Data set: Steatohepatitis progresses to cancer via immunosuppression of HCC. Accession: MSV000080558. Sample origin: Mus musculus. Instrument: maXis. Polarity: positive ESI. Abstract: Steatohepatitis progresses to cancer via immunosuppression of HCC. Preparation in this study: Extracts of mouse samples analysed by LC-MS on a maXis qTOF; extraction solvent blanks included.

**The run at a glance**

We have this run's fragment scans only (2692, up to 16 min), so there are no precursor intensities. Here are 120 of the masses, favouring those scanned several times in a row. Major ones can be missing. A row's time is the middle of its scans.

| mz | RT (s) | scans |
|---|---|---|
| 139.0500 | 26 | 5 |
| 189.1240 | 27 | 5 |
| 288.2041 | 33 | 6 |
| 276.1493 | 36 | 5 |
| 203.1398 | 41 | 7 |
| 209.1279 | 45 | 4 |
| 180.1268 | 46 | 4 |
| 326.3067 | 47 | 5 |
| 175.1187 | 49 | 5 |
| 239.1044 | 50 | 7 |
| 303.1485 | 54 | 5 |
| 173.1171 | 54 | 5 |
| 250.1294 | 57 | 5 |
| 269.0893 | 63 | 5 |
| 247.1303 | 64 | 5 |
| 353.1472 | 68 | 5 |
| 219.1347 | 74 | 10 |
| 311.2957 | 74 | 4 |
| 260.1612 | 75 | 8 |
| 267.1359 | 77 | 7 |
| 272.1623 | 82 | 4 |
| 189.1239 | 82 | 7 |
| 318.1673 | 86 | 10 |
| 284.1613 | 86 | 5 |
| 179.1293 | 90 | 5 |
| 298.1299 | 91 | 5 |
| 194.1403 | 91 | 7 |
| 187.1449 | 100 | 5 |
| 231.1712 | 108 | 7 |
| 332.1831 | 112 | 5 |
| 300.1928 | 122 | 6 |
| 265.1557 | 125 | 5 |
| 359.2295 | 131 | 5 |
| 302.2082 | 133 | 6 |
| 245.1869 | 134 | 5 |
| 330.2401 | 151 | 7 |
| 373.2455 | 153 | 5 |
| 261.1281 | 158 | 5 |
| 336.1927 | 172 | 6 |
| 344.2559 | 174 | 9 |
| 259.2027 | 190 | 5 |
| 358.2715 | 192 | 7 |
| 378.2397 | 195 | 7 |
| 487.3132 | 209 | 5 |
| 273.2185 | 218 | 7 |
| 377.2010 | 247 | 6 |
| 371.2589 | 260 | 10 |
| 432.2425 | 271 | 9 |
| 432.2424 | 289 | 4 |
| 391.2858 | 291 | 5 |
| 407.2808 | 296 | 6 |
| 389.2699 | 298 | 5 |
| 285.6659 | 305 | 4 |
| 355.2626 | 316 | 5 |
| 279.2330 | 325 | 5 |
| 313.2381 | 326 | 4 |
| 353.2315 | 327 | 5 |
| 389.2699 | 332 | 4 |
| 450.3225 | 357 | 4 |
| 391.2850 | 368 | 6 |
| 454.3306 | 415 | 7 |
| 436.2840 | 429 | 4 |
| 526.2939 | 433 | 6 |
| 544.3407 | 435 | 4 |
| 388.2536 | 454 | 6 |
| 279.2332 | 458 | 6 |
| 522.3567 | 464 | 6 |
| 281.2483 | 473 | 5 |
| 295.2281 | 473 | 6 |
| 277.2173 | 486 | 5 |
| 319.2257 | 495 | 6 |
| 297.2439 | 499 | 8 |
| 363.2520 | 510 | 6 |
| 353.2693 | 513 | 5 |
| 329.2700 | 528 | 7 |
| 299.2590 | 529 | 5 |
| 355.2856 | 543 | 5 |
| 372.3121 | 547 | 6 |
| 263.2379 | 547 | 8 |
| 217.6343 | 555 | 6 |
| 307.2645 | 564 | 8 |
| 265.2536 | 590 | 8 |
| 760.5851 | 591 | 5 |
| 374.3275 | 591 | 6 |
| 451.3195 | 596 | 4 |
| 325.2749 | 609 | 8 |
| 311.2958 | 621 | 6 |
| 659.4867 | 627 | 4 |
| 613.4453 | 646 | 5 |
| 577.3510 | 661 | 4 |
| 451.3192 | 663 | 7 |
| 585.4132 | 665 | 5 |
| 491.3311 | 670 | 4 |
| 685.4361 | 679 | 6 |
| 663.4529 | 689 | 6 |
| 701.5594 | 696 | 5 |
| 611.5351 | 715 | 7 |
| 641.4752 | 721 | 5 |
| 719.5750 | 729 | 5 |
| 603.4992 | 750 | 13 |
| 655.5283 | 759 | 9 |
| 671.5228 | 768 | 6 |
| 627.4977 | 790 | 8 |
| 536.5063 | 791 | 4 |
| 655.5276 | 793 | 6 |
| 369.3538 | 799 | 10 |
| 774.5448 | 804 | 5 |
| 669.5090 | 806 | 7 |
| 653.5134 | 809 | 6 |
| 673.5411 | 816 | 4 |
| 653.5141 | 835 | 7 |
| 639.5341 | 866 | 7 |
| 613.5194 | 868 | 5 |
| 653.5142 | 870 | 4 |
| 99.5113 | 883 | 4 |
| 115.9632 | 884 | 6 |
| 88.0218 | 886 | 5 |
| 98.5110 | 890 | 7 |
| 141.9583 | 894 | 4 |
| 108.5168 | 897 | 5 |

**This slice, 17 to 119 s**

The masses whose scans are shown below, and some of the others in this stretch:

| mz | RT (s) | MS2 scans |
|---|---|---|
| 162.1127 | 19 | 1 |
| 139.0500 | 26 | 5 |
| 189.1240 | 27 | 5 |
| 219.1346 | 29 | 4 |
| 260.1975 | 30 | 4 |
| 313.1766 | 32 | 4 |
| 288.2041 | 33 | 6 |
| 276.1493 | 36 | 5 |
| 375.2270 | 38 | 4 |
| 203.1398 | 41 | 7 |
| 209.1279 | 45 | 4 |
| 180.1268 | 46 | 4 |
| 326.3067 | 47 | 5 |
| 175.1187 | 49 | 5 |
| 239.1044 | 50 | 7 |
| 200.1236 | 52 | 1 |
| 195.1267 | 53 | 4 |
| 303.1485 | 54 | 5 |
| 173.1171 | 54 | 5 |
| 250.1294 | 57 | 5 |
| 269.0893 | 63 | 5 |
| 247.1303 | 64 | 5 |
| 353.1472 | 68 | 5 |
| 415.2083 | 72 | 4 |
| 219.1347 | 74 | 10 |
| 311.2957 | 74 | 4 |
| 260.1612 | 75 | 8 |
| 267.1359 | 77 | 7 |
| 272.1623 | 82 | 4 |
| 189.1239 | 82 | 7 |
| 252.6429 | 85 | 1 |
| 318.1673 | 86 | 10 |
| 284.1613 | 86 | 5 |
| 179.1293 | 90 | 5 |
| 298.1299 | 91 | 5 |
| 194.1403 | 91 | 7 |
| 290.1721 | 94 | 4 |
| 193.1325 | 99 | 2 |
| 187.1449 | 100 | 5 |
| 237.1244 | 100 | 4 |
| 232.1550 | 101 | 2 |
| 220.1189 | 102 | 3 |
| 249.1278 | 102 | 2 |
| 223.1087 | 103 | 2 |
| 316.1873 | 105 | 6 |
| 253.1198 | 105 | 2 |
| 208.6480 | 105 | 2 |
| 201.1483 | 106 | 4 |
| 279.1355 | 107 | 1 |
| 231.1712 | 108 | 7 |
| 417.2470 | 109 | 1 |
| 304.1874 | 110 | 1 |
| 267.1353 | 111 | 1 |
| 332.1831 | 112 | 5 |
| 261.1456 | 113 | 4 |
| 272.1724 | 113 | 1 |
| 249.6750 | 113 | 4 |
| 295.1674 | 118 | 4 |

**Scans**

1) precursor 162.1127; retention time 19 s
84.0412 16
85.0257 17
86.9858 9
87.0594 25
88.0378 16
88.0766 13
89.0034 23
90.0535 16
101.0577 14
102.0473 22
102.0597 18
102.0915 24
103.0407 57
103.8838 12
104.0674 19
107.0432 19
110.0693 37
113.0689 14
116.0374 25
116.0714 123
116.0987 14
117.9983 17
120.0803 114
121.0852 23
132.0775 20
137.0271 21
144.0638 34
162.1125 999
Ion formula C7H16NO3+; adduct and structure open.

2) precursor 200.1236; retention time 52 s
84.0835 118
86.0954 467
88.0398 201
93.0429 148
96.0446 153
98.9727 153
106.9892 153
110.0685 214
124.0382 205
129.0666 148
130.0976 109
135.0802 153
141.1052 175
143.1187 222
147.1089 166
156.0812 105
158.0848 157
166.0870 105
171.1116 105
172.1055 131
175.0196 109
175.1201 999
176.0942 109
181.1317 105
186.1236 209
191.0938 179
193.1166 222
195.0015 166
Small ions: 86.0954 C5H12N+. Commonly read as 86.0954 (leucine or isoleucine immonium), though other structures fit.

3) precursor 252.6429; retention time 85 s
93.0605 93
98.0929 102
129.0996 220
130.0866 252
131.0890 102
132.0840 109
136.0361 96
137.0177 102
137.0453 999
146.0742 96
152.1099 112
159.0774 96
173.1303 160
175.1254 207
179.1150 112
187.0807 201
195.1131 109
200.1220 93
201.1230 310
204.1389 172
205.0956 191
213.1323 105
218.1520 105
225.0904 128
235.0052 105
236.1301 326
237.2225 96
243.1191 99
No annotation.

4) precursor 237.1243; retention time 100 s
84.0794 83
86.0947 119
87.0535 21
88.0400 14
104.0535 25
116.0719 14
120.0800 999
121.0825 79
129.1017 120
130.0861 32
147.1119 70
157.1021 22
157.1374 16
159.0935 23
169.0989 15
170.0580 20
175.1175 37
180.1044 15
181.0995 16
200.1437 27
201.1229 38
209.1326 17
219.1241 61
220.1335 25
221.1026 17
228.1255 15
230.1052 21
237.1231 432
Ion C12H17N2O3+, likely [M+H]+ of C12H16N2O3; structure open. A better scan would help confirm this.
Annotated peaks:
- 237.1231 = C12H17N2O3+ precursor
- 129.1017 = C6H13N2O+ loss of C6H4O2
- 120.0800 = C8H10N+ loss of C4H7NO3
- 84.0794 = C5H10N+ loss of C7H7NO3

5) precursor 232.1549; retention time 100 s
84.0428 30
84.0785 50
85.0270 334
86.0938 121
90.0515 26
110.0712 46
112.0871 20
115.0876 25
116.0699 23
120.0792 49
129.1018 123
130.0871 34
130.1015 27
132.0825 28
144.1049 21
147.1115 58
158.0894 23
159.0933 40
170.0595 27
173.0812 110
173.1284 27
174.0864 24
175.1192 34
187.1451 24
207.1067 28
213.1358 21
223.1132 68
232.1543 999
Ion formula C11H22NO4+; adduct and structure open.

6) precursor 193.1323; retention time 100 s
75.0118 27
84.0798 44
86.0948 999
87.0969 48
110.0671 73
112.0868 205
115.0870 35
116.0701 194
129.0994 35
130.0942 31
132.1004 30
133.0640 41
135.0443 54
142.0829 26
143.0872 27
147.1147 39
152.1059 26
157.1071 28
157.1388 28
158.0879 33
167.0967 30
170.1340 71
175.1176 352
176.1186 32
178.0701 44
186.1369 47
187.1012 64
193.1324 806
Ion formula probably C11H17N2O+. A better scan would help confirm this. Some main peaks are unassigned, so the spectrum may be mixed.

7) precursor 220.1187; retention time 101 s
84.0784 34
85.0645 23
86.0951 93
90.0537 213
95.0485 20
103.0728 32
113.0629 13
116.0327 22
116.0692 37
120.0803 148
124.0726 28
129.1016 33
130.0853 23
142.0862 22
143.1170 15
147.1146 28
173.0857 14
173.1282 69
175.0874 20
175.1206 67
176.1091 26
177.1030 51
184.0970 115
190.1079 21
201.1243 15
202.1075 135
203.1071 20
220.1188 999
Tentatively pantothenic acid, CC(C)(CO)C(O)C(=O)NCCC(=O)O (C9H17NO5, [M+H]+).
Candidates for C9H17NO5 [M+H]+, with the chance of each:
- pantothenic acid, CC(C)(CO)C(O)C(=O)NCCC(=O)O, p=0.58
- 2-[(2,4-dihydroxy-3,3-dimethylbutanoyl)amino]propanoic acid, CC(NC(=O)C(O)C(C)(C)CO)C(=O)O, p=0.05
- not listed, p=0.37
Annotated peaks:
- 220.1188 = C9H18NO5+ precursor
- 202.1075 = C9H16NO4+ loss of H2O
- 190.1079 = C8H16NO4+ loss of CH2O
- 184.0970 = C9H14NO3+ loss of 2 H2O
- 142.0862 = C7H12NO2+ loss of C2H6O3
- 130.0853 = C6H12NO2+ loss of C3H6O3
- 120.0803 = C8H10N+
- 116.0692 = C5H10NO2+ loss of C4H8O3
- 95.0485 = C6H7O+
- 90.0537 = C3H8NO2+ loss of C6H10O3
- 86.0951 = C5H12N+ loss of C4H6O5
- 85.0645 = C5H9O+ loss of C4H9NO4

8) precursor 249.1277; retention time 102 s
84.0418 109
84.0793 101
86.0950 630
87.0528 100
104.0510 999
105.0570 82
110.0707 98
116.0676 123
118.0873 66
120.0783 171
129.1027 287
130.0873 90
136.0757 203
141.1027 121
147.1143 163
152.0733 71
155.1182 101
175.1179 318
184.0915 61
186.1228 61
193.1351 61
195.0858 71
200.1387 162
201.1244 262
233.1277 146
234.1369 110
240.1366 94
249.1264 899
Ion formula probably C10H21N2O3S+. A better scan would help confirm this.

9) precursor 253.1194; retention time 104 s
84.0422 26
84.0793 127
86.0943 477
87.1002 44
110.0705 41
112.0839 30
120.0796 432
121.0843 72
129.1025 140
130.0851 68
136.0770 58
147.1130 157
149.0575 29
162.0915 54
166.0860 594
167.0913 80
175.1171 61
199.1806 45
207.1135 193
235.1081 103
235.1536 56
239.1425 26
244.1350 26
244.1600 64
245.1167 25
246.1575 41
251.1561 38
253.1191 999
Likely Ser-phe, NC(CO)C(=O)NC(Cc1ccccc1)C(=O)O or a close isomer (C12H16N2O4, [M+H]+).
Annotated peaks:
- 253.1191 = C12H17N2O4+ precursor
- 235.1081 = C12H15N2O3+ loss of H2O
- 207.1135 = C11H15N2O2+ loss of CH2O2
- 166.0860 = C9H12NO2+ loss of C3H5NO2
- 162.0915 = C10H12NO+ loss of C2H5NO3
- 130.0851 = C6H12NO2+ loss of C6H5NO2
- 129.1025 = C6H13N2O+ loss of C6H4O3
- 120.0796 = C8H10N+ loss of C4H7NO4

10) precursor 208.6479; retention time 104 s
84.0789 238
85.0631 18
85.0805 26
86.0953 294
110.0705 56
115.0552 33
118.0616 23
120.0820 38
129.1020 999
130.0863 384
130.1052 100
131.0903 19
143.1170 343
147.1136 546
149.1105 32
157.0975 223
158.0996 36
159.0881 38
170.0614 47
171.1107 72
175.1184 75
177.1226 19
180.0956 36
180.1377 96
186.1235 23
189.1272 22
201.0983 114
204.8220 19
No confident match or formula.

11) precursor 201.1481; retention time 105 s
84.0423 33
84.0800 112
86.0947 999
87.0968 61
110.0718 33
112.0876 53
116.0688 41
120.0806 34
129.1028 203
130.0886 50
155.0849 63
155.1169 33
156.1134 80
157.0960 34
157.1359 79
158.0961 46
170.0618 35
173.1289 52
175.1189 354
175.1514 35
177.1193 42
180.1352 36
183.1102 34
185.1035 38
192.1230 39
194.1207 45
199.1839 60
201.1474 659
Small ions: 129.1028 C6H13N2O+.

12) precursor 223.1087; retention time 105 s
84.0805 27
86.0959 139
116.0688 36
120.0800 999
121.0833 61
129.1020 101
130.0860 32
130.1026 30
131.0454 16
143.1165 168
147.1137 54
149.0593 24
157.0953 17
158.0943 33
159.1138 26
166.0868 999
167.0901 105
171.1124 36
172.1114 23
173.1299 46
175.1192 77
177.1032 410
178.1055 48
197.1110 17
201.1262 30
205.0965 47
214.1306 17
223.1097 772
Mass differences fit CH2O2 to 177.1032. Small ions: 120.0800 C8H10N+, 86.0959 C5H12N+. Commonly read as 120.0800 (phenylalanine immonium), though other structures fit.

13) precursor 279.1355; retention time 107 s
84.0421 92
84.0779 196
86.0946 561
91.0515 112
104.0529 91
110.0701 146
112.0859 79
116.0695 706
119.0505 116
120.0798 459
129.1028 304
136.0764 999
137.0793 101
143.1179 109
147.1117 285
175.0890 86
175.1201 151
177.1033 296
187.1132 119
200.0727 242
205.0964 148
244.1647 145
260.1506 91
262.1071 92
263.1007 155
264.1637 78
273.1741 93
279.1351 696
Tentatively tyrosyl-proline, NC(Cc1ccc(O)cc1)C(=O)N1CCCC1C(=O)O or a related isomer (C14H18N2O4, [M+H]+). Class: Carboxylic acids and derivatives.
Annotated peaks:
- 279.1351 = C14H19N2O4+ precursor
- 263.1007 = C13H15N2O4+ loss of CH4
- 262.1071 = C14H16NO4+ loss of NH3
- 205.0964 = C11H13N2O2+ loss of C3H6O2
- 147.1117 = C6H15N2O2+ loss of C8H4O2
- 143.1179 = C7H15N2O+ loss of C7H4O3
- 136.0764 = C8H10NO+ loss of C6H9NO3
- 129.1028 = C6H13N2O+ loss of C8H6O3
- 120.0798 = C8H10N+ loss of C6H9NO4
- 116.0695 = C5H10NO2+ loss of C9H9NO2

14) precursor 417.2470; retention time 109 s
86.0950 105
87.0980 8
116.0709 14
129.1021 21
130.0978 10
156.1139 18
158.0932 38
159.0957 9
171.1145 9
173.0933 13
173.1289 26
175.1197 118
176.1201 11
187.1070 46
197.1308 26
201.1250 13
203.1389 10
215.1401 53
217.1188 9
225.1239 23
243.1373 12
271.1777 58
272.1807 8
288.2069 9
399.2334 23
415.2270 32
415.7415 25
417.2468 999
Ion C17H33N6O6+, likely [M+H]+ of C17H32N6O6; structure open.
Candidates for C17H32N6O6 [M+H]+, with the chance of each:
- glutamylleucylarginine, CC(C)CC(NC(=O)C(N)CCC(=O)O)C(=O)NC(CCCN=C(N)N)C(=O)O, p=0.08
- CC(C)CC(NC(=O)CCC(N)C(=O)O)C(=O)NC(CCCN=C(N)N)C(=O)O, p=0.04
- CC(=O)OCC(N)C(=O)NC(CC(C)C)C(=O)NC(CCCN=C(N)N)C(=O)O (in silico), p=0.03
- not listed, p=0.85
Annotated peaks:
- 417.2468 = C17H33N6O6+ precursor
- 399.2334 = C17H31N6O5+ loss of H2O
- 225.1239 = C11H17N2O3+ loss of C6H16N4O3
- 215.1401 = C10H19N2O3+
- 203.1389 = C9H19N2O3+
- 201.1250 = C12H15N3+•
- 187.1070 = C8H15N2O3+
- 173.1289 = C8H17N2O2+
- 173.0933 = C10H11N3+•
- 130.0978 = C5H12N3O+
- 129.1021 = C6H13N2O+
- 116.0709 = C5H10NO2+

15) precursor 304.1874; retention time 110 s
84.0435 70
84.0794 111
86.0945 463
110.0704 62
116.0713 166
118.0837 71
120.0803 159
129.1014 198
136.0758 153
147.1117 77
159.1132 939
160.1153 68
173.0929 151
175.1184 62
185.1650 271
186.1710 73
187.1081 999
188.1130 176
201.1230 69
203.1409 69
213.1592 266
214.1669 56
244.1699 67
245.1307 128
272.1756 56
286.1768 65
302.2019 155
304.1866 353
Ion C13H26N3O5+, likely [M+H]+ of C13H25N3O5; structure open.
Annotated peaks:
- 304.1866 = C13H26N3O5+ precursor
- 286.1768 = C13H24N3O4+ loss of H2O
- 213.1592 = C11H21N2O2+ loss of C2H5NO3
- 201.1230 = C9H17N2O3+ loss of C4H9NO2
- 187.1081 = C8H15N2O3+ loss of C5H11NO2
- 185.1650 = C10H21N2O+ loss of C3H5NO4
- 173.0929 = C7H13N2O3+ loss of C6H13NO2
- 159.1132 = C7H15N2O2+ loss of C6H11NO3
- 147.1117 = C6H15N2O2+ loss of C7H11NO3
- 136.0758 = C8H10NO+
- 129.1014 = C6H13N2O+ loss of C7H13NO4
- 120.0803 = C8H10N+
- 116.0713 = C5H10NO2+ loss of C8H16N2O3
- 110.0704 = C5H8N3+ loss of C8H18O5
- 84.0435 = C4H6NO+

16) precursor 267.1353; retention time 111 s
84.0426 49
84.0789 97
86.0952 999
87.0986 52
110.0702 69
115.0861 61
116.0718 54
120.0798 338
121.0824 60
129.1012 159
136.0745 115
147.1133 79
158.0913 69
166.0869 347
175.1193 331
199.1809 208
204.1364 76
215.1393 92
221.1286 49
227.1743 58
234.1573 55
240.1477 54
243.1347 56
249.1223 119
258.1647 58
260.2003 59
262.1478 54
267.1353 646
Ion formula probably C13H19N2O4+.
Annotated peaks:
- 267.1353 = C13H19N2O4+ precursor
- 249.1223 = C13H17N2O3+ loss of H2O
- 221.1286 = C12H17N2O2+ loss of CH2O2
- 166.0869 = C9H12NO2+ loss of C4H7NO2
- 147.1133 = C6H15N2O2+ loss of C7H4O2
- 136.0745 = C8H10NO+ loss of C5H9NO3
- 129.1012 = C6H13N2O+ loss of C7H6O3
- 120.0798 = C8H10N+ loss of C5H9NO4
- 115.0861 = C5H11N2O+ loss of C8H8O3
- 86.0952 = C5H12N+ loss of C8H7NO4

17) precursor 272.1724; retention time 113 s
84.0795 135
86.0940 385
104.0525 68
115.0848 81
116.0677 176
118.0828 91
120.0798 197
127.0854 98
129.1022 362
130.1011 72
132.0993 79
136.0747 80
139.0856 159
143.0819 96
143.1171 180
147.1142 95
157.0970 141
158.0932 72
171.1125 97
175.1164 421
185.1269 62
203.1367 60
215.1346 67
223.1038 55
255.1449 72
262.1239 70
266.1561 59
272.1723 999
Ion C11H22N5O3+, likely [M+H]+ of C11H21N5O3; structure open. Class: Carboxylic acids and derivatives.
Annotated peaks:
- 272.1723 = C11H22N5O3+ precursor
- 255.1449 = C11H19N4O3+ loss of NH3
- 171.1125 = C8H15N2O2+ loss of C3H7N3O
- 157.0970 = C7H13N2O2+ loss of C4H9N3O
- 143.1171 = C7H15N2O+ loss of C4H7N3O2
- 143.0819 = C6H11N2O2+ loss of C5H11N3O
- 139.0856 = C7H11N2O+ loss of C4H11N3O2
- 136.0747 = C8H10NO+ loss of C3H12N4O2
- 129.1022 = C6H13N2O+ loss of C5H9N3O2
- 127.0854 = C6H11N2O+ loss of C5H11N3O2
- 120.0798 = C8H10N+ loss of C3H12N4O3
- 84.0795 = C5H10N+ loss of C6H12N4O3

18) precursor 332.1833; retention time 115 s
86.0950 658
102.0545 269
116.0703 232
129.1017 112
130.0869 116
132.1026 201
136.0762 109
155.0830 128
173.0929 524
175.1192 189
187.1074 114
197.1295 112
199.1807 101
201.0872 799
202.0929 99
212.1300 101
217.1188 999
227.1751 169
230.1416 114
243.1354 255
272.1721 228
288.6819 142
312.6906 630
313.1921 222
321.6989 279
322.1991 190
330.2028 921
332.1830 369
Ion C14H26N3O6+, likely [M+H]+ of C14H25N3O6; structure open.
Annotated peaks:
- 332.1830 = C14H26N3O6+ precursor
- 243.1354 = C14H17N3O+•
- 227.1751 = C12H23N2O2+ loss of C2H3NO4
- 217.1188 = C9H17N2O4+ loss of C5H9NO2
- 201.0872 = C8H13N2O4+ loss of C6H13NO2
- 199.1807 = C11H23N2O+ loss of C3H3NO5
- 187.1074 = C8H15N2O3+ loss of C6H11NO3
- 173.0929 = C7H13N2O3+ loss of C7H13NO3
- 136.0762 = C8H10NO+ loss of C6H16N2O5
- 132.1026 = C6H14NO2+
- 130.0869 = C6H12NO2+
- 129.1017 = C6H13N2O+
- 116.0703 = C5H10NO2+
- 102.0545 = C4H8NO2+

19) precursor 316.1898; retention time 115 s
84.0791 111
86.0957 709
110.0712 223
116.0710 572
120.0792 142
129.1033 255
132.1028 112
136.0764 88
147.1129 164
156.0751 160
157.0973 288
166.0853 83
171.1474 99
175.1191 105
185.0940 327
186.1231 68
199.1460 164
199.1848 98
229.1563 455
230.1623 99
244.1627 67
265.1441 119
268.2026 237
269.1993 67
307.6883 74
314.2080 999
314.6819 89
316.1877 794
Ion formula probably C14H26N3O5+. A better scan would help confirm this.

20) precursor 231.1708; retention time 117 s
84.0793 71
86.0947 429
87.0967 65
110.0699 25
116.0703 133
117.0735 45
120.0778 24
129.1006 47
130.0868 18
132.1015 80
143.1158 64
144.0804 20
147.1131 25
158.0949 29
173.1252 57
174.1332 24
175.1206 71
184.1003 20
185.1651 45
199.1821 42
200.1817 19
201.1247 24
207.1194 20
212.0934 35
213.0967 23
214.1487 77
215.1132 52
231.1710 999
Ion formula C11H23N2O3+; adduct and structure open. A better scan would help confirm this.

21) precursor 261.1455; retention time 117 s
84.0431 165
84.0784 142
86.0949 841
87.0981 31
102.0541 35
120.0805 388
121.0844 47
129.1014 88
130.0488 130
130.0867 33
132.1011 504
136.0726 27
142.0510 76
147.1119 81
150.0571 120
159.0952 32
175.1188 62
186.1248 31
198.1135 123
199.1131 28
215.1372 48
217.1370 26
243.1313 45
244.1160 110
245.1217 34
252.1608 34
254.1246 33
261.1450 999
Tentatively gamma-Glutamylleucine, CC(C)CC(NC(=O)CCC(N)C(=O)O)C(=O)O or a related isomer (C11H20N2O5, [M+H]+).
Annotated peaks:
- 261.1450 = C11H21N2O5+ precursor
- 244.1160 = C11H18NO5+ loss of NH3
- 215.1372 = C10H19N2O3+ loss of CH2O2
- 147.1119 = C6H15N2O2+ loss of C5H6O3
- 132.1011 = C6H14NO2+ loss of C5H7NO3
- 130.0488 = C5H8NO3+ loss of C6H13NO2
- 129.1014 = C6H13N2O+ loss of C5H8O4
- 120.0805 = C8H10N+
- 102.0541 = C4H8NO2+ loss of C7H13NO3
- 84.0431 = C4H6NO+ loss of C7H15NO4

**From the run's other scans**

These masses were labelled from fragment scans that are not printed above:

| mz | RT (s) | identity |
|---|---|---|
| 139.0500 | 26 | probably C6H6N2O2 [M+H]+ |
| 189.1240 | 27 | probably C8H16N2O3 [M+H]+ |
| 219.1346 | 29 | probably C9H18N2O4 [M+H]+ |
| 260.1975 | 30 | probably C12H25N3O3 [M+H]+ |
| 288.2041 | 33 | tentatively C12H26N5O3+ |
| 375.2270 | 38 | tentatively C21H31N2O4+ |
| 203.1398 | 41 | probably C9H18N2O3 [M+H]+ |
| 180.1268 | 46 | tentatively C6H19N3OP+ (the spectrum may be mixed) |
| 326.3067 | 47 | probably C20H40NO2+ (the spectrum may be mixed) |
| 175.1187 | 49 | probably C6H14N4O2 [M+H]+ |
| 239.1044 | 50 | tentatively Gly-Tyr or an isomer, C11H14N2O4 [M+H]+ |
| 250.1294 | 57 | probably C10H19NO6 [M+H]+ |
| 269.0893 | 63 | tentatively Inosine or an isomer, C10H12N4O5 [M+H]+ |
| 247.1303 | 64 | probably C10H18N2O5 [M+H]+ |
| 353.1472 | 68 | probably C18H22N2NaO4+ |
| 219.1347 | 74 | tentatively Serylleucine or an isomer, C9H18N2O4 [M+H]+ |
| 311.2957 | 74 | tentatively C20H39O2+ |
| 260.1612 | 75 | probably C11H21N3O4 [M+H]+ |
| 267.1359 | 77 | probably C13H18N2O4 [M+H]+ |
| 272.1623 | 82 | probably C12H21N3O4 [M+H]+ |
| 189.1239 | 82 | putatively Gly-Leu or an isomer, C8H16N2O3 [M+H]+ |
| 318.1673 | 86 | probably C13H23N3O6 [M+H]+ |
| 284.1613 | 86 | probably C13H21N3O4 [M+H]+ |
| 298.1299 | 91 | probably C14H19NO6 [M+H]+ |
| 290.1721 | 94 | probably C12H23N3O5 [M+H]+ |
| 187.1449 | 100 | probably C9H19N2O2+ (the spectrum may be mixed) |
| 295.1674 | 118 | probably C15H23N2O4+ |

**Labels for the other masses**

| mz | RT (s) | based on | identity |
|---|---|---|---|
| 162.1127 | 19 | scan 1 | probably C7H16NO3+ |
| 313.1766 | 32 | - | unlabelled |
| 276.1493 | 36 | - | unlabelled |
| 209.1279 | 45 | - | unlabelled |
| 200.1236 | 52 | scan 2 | unlabelled |
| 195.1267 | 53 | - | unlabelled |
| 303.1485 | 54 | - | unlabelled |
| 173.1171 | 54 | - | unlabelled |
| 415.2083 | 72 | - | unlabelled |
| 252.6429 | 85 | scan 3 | unlabelled |
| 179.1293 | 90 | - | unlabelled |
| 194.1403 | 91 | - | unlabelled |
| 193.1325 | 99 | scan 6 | tentatively C11H17N2O+ (the spectrum may be mixed) |
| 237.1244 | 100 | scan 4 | probably C12H16N2O3 [M+H]+ |
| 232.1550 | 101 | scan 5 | probably C11H22NO4+ |
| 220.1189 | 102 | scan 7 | tentatively pantothenic acid, C9H17NO5 [M+H]+ |
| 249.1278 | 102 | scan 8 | tentatively C10H21N2O3S+ |
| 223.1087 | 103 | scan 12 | unlabelled |
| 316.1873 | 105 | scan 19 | tentatively C14H26N3O5+ |
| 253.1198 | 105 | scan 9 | likely Ser-phe or an isomer, C12H16N2O4 [M+H]+ |
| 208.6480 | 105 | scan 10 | unlabelled |
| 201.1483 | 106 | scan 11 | unlabelled |
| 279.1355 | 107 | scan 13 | tentatively tyrosyl-proline or an isomer, C14H18N2O4 [M+H]+ |
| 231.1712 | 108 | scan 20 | probably C11H23N2O3+ |
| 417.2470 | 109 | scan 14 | probably C17H32N6O6 [M+H]+ |
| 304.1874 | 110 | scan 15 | probably C13H25N3O5 [M+H]+ |
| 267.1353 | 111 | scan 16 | tentatively C13H19N2O4+ |
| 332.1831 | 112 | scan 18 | probably C14H25N3O6 [M+H]+ |
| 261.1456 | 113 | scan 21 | tentatively gamma-Glutamylleucine or an isomer, C11H20N2O5 [M+H]+ |
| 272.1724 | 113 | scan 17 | probably C11H21N5O3 [M+H]+ |
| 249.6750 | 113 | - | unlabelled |